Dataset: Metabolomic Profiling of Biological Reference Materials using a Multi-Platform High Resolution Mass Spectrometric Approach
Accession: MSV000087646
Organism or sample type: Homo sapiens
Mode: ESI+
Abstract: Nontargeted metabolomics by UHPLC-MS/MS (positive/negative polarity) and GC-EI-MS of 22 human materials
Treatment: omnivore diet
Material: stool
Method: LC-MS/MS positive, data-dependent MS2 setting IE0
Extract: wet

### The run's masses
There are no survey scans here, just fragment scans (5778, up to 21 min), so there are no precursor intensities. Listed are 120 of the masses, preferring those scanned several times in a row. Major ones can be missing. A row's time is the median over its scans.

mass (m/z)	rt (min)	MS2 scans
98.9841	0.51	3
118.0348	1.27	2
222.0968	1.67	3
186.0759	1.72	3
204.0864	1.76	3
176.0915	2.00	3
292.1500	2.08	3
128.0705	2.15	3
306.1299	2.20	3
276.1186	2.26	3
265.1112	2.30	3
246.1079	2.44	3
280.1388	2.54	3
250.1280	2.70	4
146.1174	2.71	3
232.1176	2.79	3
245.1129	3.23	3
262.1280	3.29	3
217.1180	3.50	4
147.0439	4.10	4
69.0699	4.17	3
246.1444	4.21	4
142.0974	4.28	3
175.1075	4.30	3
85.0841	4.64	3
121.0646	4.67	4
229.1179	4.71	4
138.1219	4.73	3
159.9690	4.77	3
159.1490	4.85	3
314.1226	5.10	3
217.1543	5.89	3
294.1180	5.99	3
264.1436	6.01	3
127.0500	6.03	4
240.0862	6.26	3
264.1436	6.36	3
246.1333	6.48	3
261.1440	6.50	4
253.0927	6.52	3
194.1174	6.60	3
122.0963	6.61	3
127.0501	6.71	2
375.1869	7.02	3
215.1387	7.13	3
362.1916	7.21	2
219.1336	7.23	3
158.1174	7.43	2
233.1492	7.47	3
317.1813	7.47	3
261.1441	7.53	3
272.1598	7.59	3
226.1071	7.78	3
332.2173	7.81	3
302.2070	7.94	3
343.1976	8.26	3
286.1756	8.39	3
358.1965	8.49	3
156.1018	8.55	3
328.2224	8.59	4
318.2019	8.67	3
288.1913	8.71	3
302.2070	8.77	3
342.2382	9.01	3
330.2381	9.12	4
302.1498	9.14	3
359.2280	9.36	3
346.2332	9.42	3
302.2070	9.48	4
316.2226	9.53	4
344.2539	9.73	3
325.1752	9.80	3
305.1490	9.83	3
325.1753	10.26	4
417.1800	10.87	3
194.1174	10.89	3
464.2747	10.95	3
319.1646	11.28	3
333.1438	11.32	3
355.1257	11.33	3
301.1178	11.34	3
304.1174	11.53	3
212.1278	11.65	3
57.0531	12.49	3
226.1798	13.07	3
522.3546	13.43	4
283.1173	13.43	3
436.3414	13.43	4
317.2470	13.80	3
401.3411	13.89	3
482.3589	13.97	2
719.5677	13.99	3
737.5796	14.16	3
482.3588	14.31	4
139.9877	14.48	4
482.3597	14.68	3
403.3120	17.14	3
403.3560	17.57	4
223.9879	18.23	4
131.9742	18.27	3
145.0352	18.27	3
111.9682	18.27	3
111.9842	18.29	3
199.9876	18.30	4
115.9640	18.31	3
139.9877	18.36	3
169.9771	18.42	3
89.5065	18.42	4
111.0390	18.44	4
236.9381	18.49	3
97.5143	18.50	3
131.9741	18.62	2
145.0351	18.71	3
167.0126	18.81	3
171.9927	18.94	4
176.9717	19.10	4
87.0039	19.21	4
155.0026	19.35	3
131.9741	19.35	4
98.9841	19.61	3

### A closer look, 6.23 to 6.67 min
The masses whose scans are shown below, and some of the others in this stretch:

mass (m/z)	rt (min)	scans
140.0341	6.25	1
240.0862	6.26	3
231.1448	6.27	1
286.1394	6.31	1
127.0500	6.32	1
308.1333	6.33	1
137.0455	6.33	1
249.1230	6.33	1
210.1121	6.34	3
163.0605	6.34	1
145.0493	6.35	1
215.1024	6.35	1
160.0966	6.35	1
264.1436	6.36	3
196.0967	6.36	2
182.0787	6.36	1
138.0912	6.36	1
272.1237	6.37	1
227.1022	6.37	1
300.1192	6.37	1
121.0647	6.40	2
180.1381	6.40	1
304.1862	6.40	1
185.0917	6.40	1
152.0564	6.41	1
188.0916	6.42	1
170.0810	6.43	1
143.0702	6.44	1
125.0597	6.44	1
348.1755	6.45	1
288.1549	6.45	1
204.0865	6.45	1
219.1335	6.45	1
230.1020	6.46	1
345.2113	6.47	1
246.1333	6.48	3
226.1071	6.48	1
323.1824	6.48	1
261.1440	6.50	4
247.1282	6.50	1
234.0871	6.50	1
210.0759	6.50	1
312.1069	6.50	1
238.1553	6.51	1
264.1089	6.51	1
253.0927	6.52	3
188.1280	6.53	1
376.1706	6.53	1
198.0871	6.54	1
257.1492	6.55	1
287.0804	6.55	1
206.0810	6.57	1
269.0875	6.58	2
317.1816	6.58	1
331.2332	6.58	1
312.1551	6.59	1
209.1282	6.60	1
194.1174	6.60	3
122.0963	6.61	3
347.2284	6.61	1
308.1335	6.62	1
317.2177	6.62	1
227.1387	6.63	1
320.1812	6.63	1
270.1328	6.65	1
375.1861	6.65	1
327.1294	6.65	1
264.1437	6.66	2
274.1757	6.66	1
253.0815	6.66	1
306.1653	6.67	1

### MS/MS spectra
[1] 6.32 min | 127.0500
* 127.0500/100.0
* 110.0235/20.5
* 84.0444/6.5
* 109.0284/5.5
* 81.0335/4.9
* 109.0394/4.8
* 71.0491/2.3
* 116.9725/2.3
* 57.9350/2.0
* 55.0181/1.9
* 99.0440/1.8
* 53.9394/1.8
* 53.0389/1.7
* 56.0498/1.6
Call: [M+H]+ of C5H6N2O2. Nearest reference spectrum Thymine, Cc1cnc(O)nc1O; the fit is partial, so an isomer is as likely.
Fragment ions:
- m/z 56.0498 C3H6N+
- m/z 84.0444 C4H6NO+
- m/z 109.0394 C5H5N2O+
- m/z 110.0235 C5H4NO2+
- m/z 127.0500 precursor

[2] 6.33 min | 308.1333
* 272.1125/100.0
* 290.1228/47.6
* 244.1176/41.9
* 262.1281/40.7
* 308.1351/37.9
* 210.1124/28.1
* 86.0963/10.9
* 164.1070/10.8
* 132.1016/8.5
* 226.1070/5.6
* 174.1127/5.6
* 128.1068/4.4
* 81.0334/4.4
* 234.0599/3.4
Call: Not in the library, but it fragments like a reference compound (CC(C)CC(NC(C=O)C(O)C(O)C(O)CO)C(=O)O) offset by +13.9793 = +O -H2. So [M+H]+ of C12H21NO8. Treat the relationship as a lead only.
Fragment ions:
- m/z 86.0963 C5H12N+
- m/z 128.1068 C7H14NO+
- m/z 132.1016 C6H14NO2+
- m/z 164.1070 C10H14NO+
- m/z 174.1127 C8H16NO3+
- m/z 210.1124 C11H16NO3+
- m/z 226.1070 C11H16NO4+
- m/z 234.0599 C8H12NO7+
- m/z 244.1176 C11H18NO5+
- m/z 262.1281 C11H20NO6+
- m/z 272.1125 C12H18NO6+
- m/z 290.1228 C12H20NO7+
- m/z 308.1351 precursor

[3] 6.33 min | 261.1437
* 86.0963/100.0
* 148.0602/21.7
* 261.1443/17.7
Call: C11H20N2O5, seen as [M+H]+. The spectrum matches Leu-Glu, CC(C)CC(N)C(=O)NC(CCC(=O)O)C(=O)O (MSI level 2). The isomer Isoleucylglutamate (CCC(C)C(N)C(=O)NC(CCC(=O)O)C(=O)O) fits about as well.
Fragment ions:
- m/z 86.0963 C5H12N+
- m/z 148.0602 C5H10NO4+
- m/z 261.1443 precursor

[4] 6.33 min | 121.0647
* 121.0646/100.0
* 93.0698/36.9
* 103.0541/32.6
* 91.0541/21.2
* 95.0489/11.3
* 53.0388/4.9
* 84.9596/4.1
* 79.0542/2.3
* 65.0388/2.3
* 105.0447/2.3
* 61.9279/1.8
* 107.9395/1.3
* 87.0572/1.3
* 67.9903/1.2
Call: Ion formula C8H9O+; adduct and structure open. (p = 1.00). Likely class: Benzene and substituted derivatives.
Fragment ions:
- m/z 53.0388 C4H5+
- m/z 65.0388 C5H5+
- m/z 79.0542 C6H7+
- m/z 91.0541 C7H7+
- m/z 93.0698 C7H9+
- m/z 95.0489 C6H7O+
- m/z 103.0541 C8H7+
- m/z 121.0646 precursor

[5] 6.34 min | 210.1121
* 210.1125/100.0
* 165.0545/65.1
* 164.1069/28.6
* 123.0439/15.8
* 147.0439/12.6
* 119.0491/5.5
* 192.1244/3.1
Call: Ion formula C11H16NO3+; adduct and structure open. (p = 1.00).
Fragment ions:
- m/z 119.0491 C8H7O+
- m/z 123.0439 C7H7O2+
- m/z 147.0439 C9H7O2+
- m/z 164.1069 C10H14NO+
- m/z 165.0545 C9H9O3+
- m/z 210.1125 precursor

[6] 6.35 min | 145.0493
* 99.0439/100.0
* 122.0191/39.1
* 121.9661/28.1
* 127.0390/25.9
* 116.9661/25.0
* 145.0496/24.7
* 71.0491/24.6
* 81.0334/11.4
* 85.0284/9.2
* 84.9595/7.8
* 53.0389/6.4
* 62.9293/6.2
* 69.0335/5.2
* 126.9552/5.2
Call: Ion formula C6H9O4+; adduct and structure open. (p = 1.00).
Fragment ions:
- m/z 53.0389 C4H5+
- m/z 69.0335 C4H5O+
- m/z 71.0491 C4H7O+
- m/z 81.0334 C5H5O+
- m/z 85.0284 C4H5O2+
- m/z 99.0439 C5H7O2+
- m/z 127.0390 C6H7O3+
- m/z 145.0496 precursor

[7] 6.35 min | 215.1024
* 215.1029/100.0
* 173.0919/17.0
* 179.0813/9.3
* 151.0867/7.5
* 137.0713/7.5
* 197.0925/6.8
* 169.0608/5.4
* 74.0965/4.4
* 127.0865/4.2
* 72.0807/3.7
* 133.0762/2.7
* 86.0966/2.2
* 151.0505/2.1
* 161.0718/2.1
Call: Likely formula C9H14N2O4 ([M+H]+, ion C9H15N2O4+). (p = 0.81).
Fragment ions:
- m/z 72.0807 C4H10N+
- m/z 74.0965 C4H12N+
- m/z 86.0966 C5H12N+
- m/z 127.0865 C6H11N2O+
- m/z 133.0762 C8H9N2+
- m/z 137.0713 C7H9N2O+
- m/z 151.0505 C7H7N2O2+
- m/z 151.0867 C8H11N2O+
- m/z 161.0718 C9H9N2O+
- m/z 169.0608 C7H9N2O3+
- m/z 173.0919 C7H13N2O3+
- m/z 179.0813 C9H11N2O2+
- m/z 197.0925 C9H13N2O3+
- m/z 215.1029 precursor

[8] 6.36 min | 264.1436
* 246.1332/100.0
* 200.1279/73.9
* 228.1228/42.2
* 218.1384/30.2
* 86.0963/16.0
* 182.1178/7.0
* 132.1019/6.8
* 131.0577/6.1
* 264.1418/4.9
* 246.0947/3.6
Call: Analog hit: a known compound | CC(C)CC(NC(C=O)C(O)C(O)C(O)CO)C(=O)O | [M+H]+ | delta -30.0106 | -CH2O. Formula C11H21NO6, [M+H]+. The formula is firmer than the structure.
Fragment ions:
- m/z 86.0963 C5H12N+
- m/z 132.1019 C6H14NO2+
- m/z 182.1178 C10H16NO2+
- m/z 200.1279 C10H18NO3+
- m/z 218.1384 C10H20NO4+
- m/z 228.1228 C11H18NO4+
- m/z 246.1332 C11H20NO5+
- m/z 264.1418 precursor

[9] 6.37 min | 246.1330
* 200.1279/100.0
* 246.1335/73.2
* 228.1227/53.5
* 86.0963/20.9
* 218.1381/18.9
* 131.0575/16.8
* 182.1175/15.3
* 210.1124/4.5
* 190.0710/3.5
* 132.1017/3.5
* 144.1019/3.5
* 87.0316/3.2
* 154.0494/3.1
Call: Ion formula C11H20NO5+; adduct and structure open. (p = 1.00).
Fragment ions:
- m/z 86.0963 C5H12N+
- m/z 182.1175 C10H16NO2+
- m/z 200.1279 C10H18NO3+
- m/z 210.1124 C11H16NO3+
- m/z 218.1381 C10H20NO4+
- m/z 228.1227 C11H18NO4+
- m/z 246.1335 precursor

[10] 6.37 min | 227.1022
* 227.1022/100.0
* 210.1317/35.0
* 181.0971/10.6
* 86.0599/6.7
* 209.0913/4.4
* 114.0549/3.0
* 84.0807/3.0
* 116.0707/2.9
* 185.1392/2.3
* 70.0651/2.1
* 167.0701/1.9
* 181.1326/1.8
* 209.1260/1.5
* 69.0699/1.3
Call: Likely formula C10H14N2O4 ([M+H]+, ion C10H15N2O4+).

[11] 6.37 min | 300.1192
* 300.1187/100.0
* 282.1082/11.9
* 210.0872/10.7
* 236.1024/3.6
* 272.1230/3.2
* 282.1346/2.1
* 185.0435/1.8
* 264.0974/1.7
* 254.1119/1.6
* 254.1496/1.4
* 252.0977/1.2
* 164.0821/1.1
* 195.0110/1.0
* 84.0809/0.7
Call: Likely formula C12H17N3O6 ([M+H]+, ion C12H18N3O6+). (p = 0.91).
Fragment ions:
- m/z 84.0809 C5H10N+
- m/z 164.0821 C8H10N3O+
- m/z 185.0435 C8H9O5+
- m/z 210.0872 C9H12N3O3+
- m/z 236.1024 C11H14N3O3+
- m/z 252.0977 C11H14N3O4+
- m/z 264.0974 C12H14N3O4+
- m/z 272.1230 C11H18N3O5+
- m/z 282.1082 C12H16N3O5+
- m/z 300.1187 precursor

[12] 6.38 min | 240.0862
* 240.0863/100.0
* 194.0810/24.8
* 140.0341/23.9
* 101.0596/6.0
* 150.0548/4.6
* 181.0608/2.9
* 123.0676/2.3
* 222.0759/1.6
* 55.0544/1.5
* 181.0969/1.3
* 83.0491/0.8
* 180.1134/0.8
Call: Likely formula C11H13NO5 ([M+H]+, ion C11H14NO5+). (p = 0.93).
Fragment ions:
- m/z 55.0544 C4H7+
- m/z 101.0596 C5H9O2+
- m/z 140.0341 C6H6NO3+
- m/z 150.0548 C8H8NO2+
- m/z 194.0810 C10H12NO3+
- m/z 222.0759 C11H12NO4+
- m/z 240.0863 precursor

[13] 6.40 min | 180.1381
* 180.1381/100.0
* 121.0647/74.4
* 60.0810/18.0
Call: Ion formula C11H18NO+; adduct and structure open. (p = 1.00).
Fragment ions:
- m/z 60.0810 C3H10N+
- m/z 121.0647 C8H9O+
- m/z 180.1381 precursor

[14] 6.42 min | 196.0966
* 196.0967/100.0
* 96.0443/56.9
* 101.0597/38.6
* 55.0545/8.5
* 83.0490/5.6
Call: Ion formula C10H14NO3+; adduct and structure open. (p = 0.99).
Fragment ions:
- m/z 55.0545 C4H7+
- m/z 83.0490 C5H7O+
- m/z 96.0443 C5H6NO+
- m/z 101.0597 C5H9O2+
- m/z 196.0967 precursor
Candidates for C10H13NO3 [M+H]+, with the chance of each:
- 5-(4-oxo-1-pyridinyl)pentanoic acid, O=C(O)CCCCn1ccc(=O)cc1 14%
- O=C([O-])CCCC[n+]1cccc(O)c1 (in silico) 3%
- other 83%

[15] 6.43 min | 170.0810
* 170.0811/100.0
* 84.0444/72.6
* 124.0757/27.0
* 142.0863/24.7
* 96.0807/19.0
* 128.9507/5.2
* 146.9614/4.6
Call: Ion formula C8H12NO3+; adduct and structure open. (p = 1.00).
Fragment ions:
- m/z 84.0444 C4H6NO+
- m/z 96.0807 C6H10N+
- m/z 124.0757 C7H10NO+
- m/z 142.0863 C7H12NO2+
- m/z 170.0811 precursor

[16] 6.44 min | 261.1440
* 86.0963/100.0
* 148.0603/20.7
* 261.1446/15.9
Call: Neutral formula C11H20N2O5 ([M+H]+); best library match Leu-Glu, SMILES O=C(NC(CCC(=O)O)C(=O)O)C(N)CC(C)C. The spectrum does not separate it from Isoleucylglutamate (CCC(C)C(N)C(=O)NC(CCC(=O)O)C(=O)O).
Fragment ions:
- m/z 86.0963 C5H12N+
- m/z 148.0603 C5H10NO4+
- m/z 261.1446 precursor

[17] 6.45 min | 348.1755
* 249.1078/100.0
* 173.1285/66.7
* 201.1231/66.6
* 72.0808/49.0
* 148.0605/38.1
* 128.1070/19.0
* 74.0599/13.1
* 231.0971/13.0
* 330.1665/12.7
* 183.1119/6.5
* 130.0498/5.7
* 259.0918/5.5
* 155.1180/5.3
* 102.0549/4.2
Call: Tentatively Val-Thr-Glu, CC(C)C(N)C(=O)NC(C(=O)NC(CCC(=O)O)C(=O)O)C(C)O or a related isomer (C14H25N3O7, [M+H]+). (p = 0.52).
Fragment ions:
- m/z 72.0808 C4H10N+
- m/z 74.0599 C3H8NO+
- m/z 102.0549 C4H8NO2+
- m/z 128.1070 C7H14NO+
- m/z 130.0498 C5H8NO3+
- m/z 148.0605 C5H10NO4+
- m/z 155.1180 C8H15N2O+
- m/z 173.1285 C8H17N2O2+
- m/z 183.1119 C9H15N2O2+
- m/z 201.1231 C9H17N2O3+
- m/z 231.0971 C9H15N2O5+
- m/z 249.1078 C9H17N2O6+
- m/z 259.0918 C10H15N2O6+
- m/z 330.1665 C14H24N3O6+
Candidates for C14H25N3O7 [M+H]+, with the chance of each:
- Val-Thr-Glu, CC(C)C(N)C(=O)NC(C(=O)NC(CCC(=O)O)C(=O)O)C(C)O 29%
- other 71%

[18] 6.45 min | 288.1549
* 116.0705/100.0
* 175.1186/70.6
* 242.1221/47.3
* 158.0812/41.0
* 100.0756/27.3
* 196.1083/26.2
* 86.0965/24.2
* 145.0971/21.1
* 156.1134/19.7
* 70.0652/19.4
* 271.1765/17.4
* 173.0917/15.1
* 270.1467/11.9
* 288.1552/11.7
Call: Likely formula C12H21N3O5 ([M+H]+, ion C12H22N3O5+). (p = 0.75).
Fragment ions:
- m/z 70.0652 C4H8N+
- m/z 86.0965 C5H12N+
- m/z 100.0756 C5H10NO+
- m/z 116.0705 C5H10NO2+
- m/z 145.0971 C6H13N2O2+
- m/z 156.1134 C7H14N3O+
- m/z 158.0812 C7H12NO3+
- m/z 173.0917 C7H13N2O3+
- m/z 196.1083 C9H14N3O2+
- m/z 288.1552 precursor
Candidates for C12H21N3O5 [M+H]+, with the chance of each:
- Ala-Thr-Pro, CC(N)C(=O)NC(C(=O)N1CCCC1C(=O)O)C(C)O 13%
- Thr-Ala-Pro, CC(NC(=O)C(N)C(C)O)C(=O)N1CCCC1C(=O)O 8%
- other 79%

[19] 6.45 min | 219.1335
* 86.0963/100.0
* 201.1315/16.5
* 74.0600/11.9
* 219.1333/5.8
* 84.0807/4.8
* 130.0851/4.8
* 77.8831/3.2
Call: Likely formula C9H18N2O4 ([M+H]+, ion C9H19N2O4+). (p = 0.78).
Fragment ions:
- m/z 74.0600 C3H8NO+
- m/z 84.0807 C5H10N+
- m/z 86.0963 C5H12N+
- m/z 219.1333 precursor

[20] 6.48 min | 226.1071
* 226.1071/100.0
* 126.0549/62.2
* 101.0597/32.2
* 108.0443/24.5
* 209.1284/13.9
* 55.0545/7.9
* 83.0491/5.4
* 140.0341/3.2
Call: Likely formula C11H15NO4 ([M+H]+, ion C11H16NO4+). (p = 0.84).
Fragment ions:
- m/z 55.0545 C4H7+
- m/z 83.0491 C5H7O+
- m/z 101.0597 C5H9O2+
- m/z 108.0443 C6H6NO+
- m/z 126.0549 C6H8NO2+
- m/z 140.0341 C6H6NO3+
- m/z 226.1071 precursor

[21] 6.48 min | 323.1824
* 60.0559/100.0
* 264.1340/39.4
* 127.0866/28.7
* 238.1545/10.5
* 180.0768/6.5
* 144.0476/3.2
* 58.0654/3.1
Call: Best ion formula, uncertain: C14H23N6O3+. (p = 0.58).
Fragment ions:
- m/z 127.0866 C6H11N2O+
- m/z 180.0768 C8H10N3O2+
- m/z 238.1545 C12H20N3O2+
- m/z 264.1340 C13H18N3O3+

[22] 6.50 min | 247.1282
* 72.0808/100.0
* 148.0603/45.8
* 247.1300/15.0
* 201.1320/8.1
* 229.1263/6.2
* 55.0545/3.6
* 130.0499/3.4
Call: Level 2: Val-Glu | C10H18N2O5 | [M+H]+ | CC(C)C(N)C(=O)NC(CCC(=O)O)C(=O)O.
Fragment ions:
- m/z 55.0545 C4H7+
- m/z 72.0808 C4H10N+ valine immonium
- m/z 130.0499 C5H8NO3+
- m/z 148.0603 C5H10NO4+
- m/z 247.1300 precursor

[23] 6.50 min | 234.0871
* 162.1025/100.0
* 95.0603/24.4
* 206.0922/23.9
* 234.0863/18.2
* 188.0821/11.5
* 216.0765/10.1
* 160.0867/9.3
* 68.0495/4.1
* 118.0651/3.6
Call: Likely formula C11H11N3O3 ([M+H]+, ion C11H12N3O3+). (p = 0.79).
Fragment ions:
- m/z 68.0495 C4H6N+
- m/z 95.0603 C5H7N2+
- m/z 160.0867 C9H10N3+
- m/z 162.1025 C9H12N3+
- m/z 188.0821 C10H10N3O+
- m/z 206.0922 C10H12N3O2+
- m/z 216.0765 C11H10N3O2+
- m/z 234.0863 precursor
Candidates for C11H11N3O3 [M+H]+, with the chance of each:
- O=Cc1cccn1C(Cc1cnc[nH]1)C(=O)O (in silico) 19%
- other 81%

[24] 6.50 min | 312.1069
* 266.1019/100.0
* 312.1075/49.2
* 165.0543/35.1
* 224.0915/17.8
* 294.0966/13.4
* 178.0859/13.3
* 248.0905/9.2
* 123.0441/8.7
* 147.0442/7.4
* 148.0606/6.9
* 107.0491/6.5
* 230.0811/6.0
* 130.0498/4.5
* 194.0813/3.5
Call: C14H17NO7, [M+H]+: O=C(O)CCC(NC(Cc1ccc(O)cc1)C(=O)O)C(=O)O or an isomer (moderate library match). Ambiguous: CC(=O)OCC(NC(Cc1ccc(O)cc1)C(=O)O)C(=O)O fits too.
Fragment ions:
- m/z 107.0491 C7H7O+
- m/z 123.0441 C7H7O2+
- m/z 130.0498 C5H8NO3+
- m/z 147.0442 C9H7O2+
- m/z 148.0606 C5H10NO4+
- m/z 165.0543 C9H9O3+
- m/z 230.0811 C13H12NO3+
- m/z 266.1019 C13H16NO5+
- m/z 312.1075 precursor

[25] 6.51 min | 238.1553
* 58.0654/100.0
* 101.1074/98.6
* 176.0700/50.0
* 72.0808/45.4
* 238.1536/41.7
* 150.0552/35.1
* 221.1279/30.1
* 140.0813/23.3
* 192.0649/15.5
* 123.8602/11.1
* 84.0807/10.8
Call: Ion formula C12H20N3O2+; adduct and structure open. (p = 0.95).
Fragment ions:
- m/z 58.0654 C3H8N+
- m/z 72.0808 C4H10N+
- m/z 84.0807 C5H10N+
- m/z 101.1074 C5H13N2+
- m/z 140.0813 C6H10N3O+
- m/z 150.0552 C8H8NO2+
- m/z 221.1279 C12H17N2O2+
- m/z 238.1536 precursor

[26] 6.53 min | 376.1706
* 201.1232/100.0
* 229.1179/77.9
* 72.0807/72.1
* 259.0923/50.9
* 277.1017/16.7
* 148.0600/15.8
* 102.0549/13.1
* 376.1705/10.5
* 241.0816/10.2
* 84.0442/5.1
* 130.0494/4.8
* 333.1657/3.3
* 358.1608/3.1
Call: Tentatively Val-Glu-Glu, CC(C)C(N)C(=O)NC(CCC(=O)O)C(=O)NC(CCC(=O)O)C(=O)O or a related isomer (C15H25N3O8, [M+H]+). (p = 0.52).
Fragment ions:
- m/z 72.0807 C4H10N+
- m/z 84.0442 C4H6NO+
- m/z 102.0549 C4H8NO2+
- m/z 130.0494 C5H8NO3+
- m/z 148.0600 C5H10NO4+
- m/z 201.1232 C9H17N2O3+
- m/z 229.1179 C10H17N2O4+
- m/z 241.0816 C10H13N2O5+
- m/z 259.0923 C10H15N2O6+
- m/z 376.1705 precursor
Candidates for C15H25N3O8 [M+H]+, with the chance of each:
- Val-Glu-Glu, CC(C)C(N)C(=O)NC(CCC(=O)O)C(=O)NC(CCC(=O)O)C(=O)O 36%
- other 64%

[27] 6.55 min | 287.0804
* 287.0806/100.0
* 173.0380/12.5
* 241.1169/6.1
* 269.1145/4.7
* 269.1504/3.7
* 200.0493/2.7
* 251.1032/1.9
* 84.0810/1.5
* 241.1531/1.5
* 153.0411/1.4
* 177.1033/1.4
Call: Precursor loses HCl to 251.1032. By mass alone: 84.0810 C5H10N+. No confident formula. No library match.

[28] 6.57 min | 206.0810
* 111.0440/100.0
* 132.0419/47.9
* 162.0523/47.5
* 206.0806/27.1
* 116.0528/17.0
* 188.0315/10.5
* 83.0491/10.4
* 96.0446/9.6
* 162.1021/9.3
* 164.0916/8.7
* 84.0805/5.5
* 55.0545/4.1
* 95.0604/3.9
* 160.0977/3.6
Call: Best ion formula, uncertain: C11H12NO3+. This spectrum alone may not be enough to confirm it.

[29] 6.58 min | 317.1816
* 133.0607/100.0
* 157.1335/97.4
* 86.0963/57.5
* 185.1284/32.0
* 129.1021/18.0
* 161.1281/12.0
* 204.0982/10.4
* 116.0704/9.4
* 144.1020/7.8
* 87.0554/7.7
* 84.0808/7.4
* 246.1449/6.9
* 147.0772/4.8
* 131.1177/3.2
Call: Tentatively Ile-Ala-Asn, CCC(C)C(N)C(=O)NC(C)C(=O)NC(CC(N)=O)C(=O)O or a related isomer (C13H24N4O5, [M+H]+). (p = 0.51).
Fragment ions:
- m/z 84.0808 C5H10N+
- m/z 86.0963 C5H12N+
- m/z 87.0554 C3H7N2O+
- m/z 116.0704 C5H10NO2+
- m/z 129.1021 C6H13N2O+
- m/z 133.0607 C4H9N2O3+
- m/z 144.1020 C7H14NO2+
- m/z 147.0772 C5H11N2O3+
- m/z 157.1335 C8H17N2O+
- m/z 161.1281 C7H17N2O2+
- m/z 185.1284 C9H17N2O2+
- m/z 204.0982 C7H14N3O4+
- m/z 246.1449 C10H20N3O4+
Candidates for C13H24N4O5 [M+H]+, with the chance of each:
- Ile-Ala-Asn, CCC(C)C(N)C(=O)NC(C)C(=O)NC(CC(N)=O)C(=O)O 41%
- other 59%

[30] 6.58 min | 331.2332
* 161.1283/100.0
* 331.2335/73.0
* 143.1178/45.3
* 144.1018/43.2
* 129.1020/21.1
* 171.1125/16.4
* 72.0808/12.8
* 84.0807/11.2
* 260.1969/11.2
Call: Likely formula C15H30N4O4 ([M+H]+, ion C15H31N4O4+). (p = 0.93).
Fragment ions:
- m/z 72.0808 C4H10N+
- m/z 84.0807 C5H10N+
- m/z 129.1020 C6H13N2O+
- m/z 143.1178 C7H15N2O+
- m/z 144.1018 C7H14NO2+
- m/z 161.1283 C7H17N2O2+
- m/z 171.1125 C8H15N2O2+
- m/z 260.1969 C12H26N3O3+
- m/z 331.2335 precursor

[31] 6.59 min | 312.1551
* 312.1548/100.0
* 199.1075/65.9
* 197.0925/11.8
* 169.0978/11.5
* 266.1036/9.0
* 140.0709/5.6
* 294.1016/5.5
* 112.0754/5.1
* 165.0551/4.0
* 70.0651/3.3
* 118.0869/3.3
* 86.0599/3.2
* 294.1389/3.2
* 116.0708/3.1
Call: Best ion formula, uncertain: C14H22N3O5+. (p = 0.89).
Fragment ions:
- m/z 70.0651 C4H8N+
- m/z 86.0599 C4H8NO+
- m/z 112.0754 C6H10NO+
- m/z 116.0708 C5H10NO2+
- m/z 118.0869 C5H12NO2+
- m/z 140.0709 C7H10NO2+
- m/z 165.0551 C9H9O3+
- m/z 169.0978 C8H13N2O2+
- m/z 197.0925 C9H13N2O3+
- m/z 199.1075 C9H15N2O3+
- m/z 312.1548 precursor
Candidates for C14H21N3O5 [M+H]+, with the chance of each:
- CC(=O)N1CCCC1C(=O)NCC(=O)N1CCCC1C(=O)O 15%
- other 85%

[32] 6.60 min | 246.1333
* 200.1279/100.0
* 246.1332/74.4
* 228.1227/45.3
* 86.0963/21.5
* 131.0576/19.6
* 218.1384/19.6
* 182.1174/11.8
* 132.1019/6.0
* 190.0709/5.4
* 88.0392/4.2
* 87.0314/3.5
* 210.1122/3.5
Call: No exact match. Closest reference: a known compound, CCC(C)C(NC(=O)C(O)C(O)C(O)C(O)C=O)C(=O)O ([M+H-H2O]+ 290.1234), shifted by -43.9898 (-CO2). That gives C11H20NO5+. The link is tentative.
Fragment ions:
- m/z 132.1019 C6H14NO2+
- m/z 182.1174 C10H16NO2+
- m/z 200.1279 C10H18NO3+
- m/z 210.1122 C11H16NO3+
- m/z 218.1384 C10H20NO4+
- m/z 228.1227 C11H18NO4+
- m/z 246.1332 precursor

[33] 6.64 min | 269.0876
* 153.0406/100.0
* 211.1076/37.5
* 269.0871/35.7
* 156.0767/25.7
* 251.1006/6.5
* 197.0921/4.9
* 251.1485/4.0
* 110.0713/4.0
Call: Likely formula C10H12N4O5 ([M+H]+, ion C10H13N4O5+). (p = 0.84).
Fragment ions:
- m/z 153.0406 C5H5N4O2+
- m/z 156.0767 C6H10N3O2+
- m/z 197.0921 C9H13N2O3+
- m/z 269.0871 precursor

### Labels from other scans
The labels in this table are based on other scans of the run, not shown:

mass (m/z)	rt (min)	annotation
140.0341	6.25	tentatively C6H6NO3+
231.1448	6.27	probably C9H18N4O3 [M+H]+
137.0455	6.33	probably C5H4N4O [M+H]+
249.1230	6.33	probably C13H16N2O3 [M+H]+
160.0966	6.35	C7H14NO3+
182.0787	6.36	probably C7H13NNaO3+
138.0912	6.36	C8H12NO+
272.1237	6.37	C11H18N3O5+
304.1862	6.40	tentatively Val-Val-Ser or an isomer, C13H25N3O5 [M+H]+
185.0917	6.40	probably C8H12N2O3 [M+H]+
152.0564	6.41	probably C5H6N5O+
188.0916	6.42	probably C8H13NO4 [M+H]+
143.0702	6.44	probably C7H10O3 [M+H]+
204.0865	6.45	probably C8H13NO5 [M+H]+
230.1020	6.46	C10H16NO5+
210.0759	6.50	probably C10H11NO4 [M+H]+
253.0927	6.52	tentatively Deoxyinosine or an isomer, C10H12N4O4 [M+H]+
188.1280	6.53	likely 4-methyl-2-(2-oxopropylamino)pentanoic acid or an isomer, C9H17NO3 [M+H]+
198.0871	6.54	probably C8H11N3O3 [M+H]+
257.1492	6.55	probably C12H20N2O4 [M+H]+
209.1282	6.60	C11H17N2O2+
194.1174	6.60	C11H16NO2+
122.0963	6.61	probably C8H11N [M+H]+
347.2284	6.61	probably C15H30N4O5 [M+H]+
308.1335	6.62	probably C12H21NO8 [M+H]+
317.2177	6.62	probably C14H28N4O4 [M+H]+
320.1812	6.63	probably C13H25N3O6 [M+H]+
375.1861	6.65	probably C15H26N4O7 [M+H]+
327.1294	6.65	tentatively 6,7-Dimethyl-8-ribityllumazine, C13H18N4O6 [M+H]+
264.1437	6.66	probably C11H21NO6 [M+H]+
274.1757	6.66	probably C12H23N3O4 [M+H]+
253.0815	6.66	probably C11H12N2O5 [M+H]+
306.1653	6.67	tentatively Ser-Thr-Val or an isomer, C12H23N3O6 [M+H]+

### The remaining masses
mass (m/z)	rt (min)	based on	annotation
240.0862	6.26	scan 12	probably C11H13NO5 [M+H]+
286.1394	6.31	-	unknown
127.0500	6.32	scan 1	tentatively Thymine or an isomer, C5H6N2O2 [M+H]+
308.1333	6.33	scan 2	probably C12H21NO8 [M+H]+
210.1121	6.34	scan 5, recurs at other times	C11H16NO3+ (perhaps background, or a peak's tail)
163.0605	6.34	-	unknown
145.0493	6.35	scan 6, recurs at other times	C6H9O4+ (perhaps background, or a peak's tail)
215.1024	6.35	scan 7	probably C9H14N2O4 [M+H]+
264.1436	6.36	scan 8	probably C11H21NO6 [M+H]+
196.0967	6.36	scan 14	C10H14NO3+
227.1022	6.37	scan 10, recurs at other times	probably C10H14N2O4 [M+H]+ (perhaps background, or a peak's tail)
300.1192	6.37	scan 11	probably C12H17N3O6 [M+H]+
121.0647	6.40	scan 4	C8H9O+
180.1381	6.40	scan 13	C11H18NO+
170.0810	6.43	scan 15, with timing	probably [M+H-H2O]+ of the molecule that gives 188.0916 (C8H13NO4)
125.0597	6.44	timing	probably [M+H-H2O]+ of the molecule that gives 143.0702 (C7H10O3)
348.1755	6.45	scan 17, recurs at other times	tentatively Val-Thr-Glu or an isomer, C14H25N3O7 [M+H]+ (perhaps background, or a peak's tail)
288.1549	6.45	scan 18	probably C12H21N3O5 [M+H]+
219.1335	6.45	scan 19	probably C9H18N2O4 [M+H]+
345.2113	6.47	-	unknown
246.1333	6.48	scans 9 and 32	C11H20NO5+
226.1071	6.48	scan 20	probably C11H15NO4 [M+H]+
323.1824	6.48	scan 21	tentatively C14H23N6O3+
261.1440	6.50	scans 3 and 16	putatively Leu-Glu or an isomer, C11H20N2O5 [M+H]+
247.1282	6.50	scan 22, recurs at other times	putatively Val-Glu, C10H18N2O5 [M+H]+ (perhaps background, or a peak's tail)
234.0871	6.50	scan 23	probably C11H11N3O3 [M+H]+
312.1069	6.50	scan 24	tentatively O=C(O)CCC(NC(Cc1ccc(O)cc1)C(=O)O)C(=O)O or an isomer, C14H17NO7 [M+H]+
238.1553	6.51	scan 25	C12H20N3O2+
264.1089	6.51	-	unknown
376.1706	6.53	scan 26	tentatively Val-Glu-Glu or an isomer, C15H25N3O8 [M+H]+
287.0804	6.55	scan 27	unknown
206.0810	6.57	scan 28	tentatively C11H12NO3+
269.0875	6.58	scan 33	probably C10H12N4O5 [M+H]+
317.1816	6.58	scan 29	tentatively Ile-Ala-Asn or an isomer, C13H24N4O5 [M+H]+
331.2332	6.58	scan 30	probably C15H30N4O4 [M+H]+
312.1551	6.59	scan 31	tentatively C14H22N3O5+
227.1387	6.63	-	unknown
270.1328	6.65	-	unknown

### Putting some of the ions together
- At 6.42 min, 2 masses probably come from one molecule, C8H13NO4: 188.0916 [M+H]+ and 170.0810 [M+H-H2O]+.
- At 6.44 min, 2 masses probably come from one molecule, C7H10O3: 143.0702 [M+H]+ and 125.0597 [M+H-H2O]+.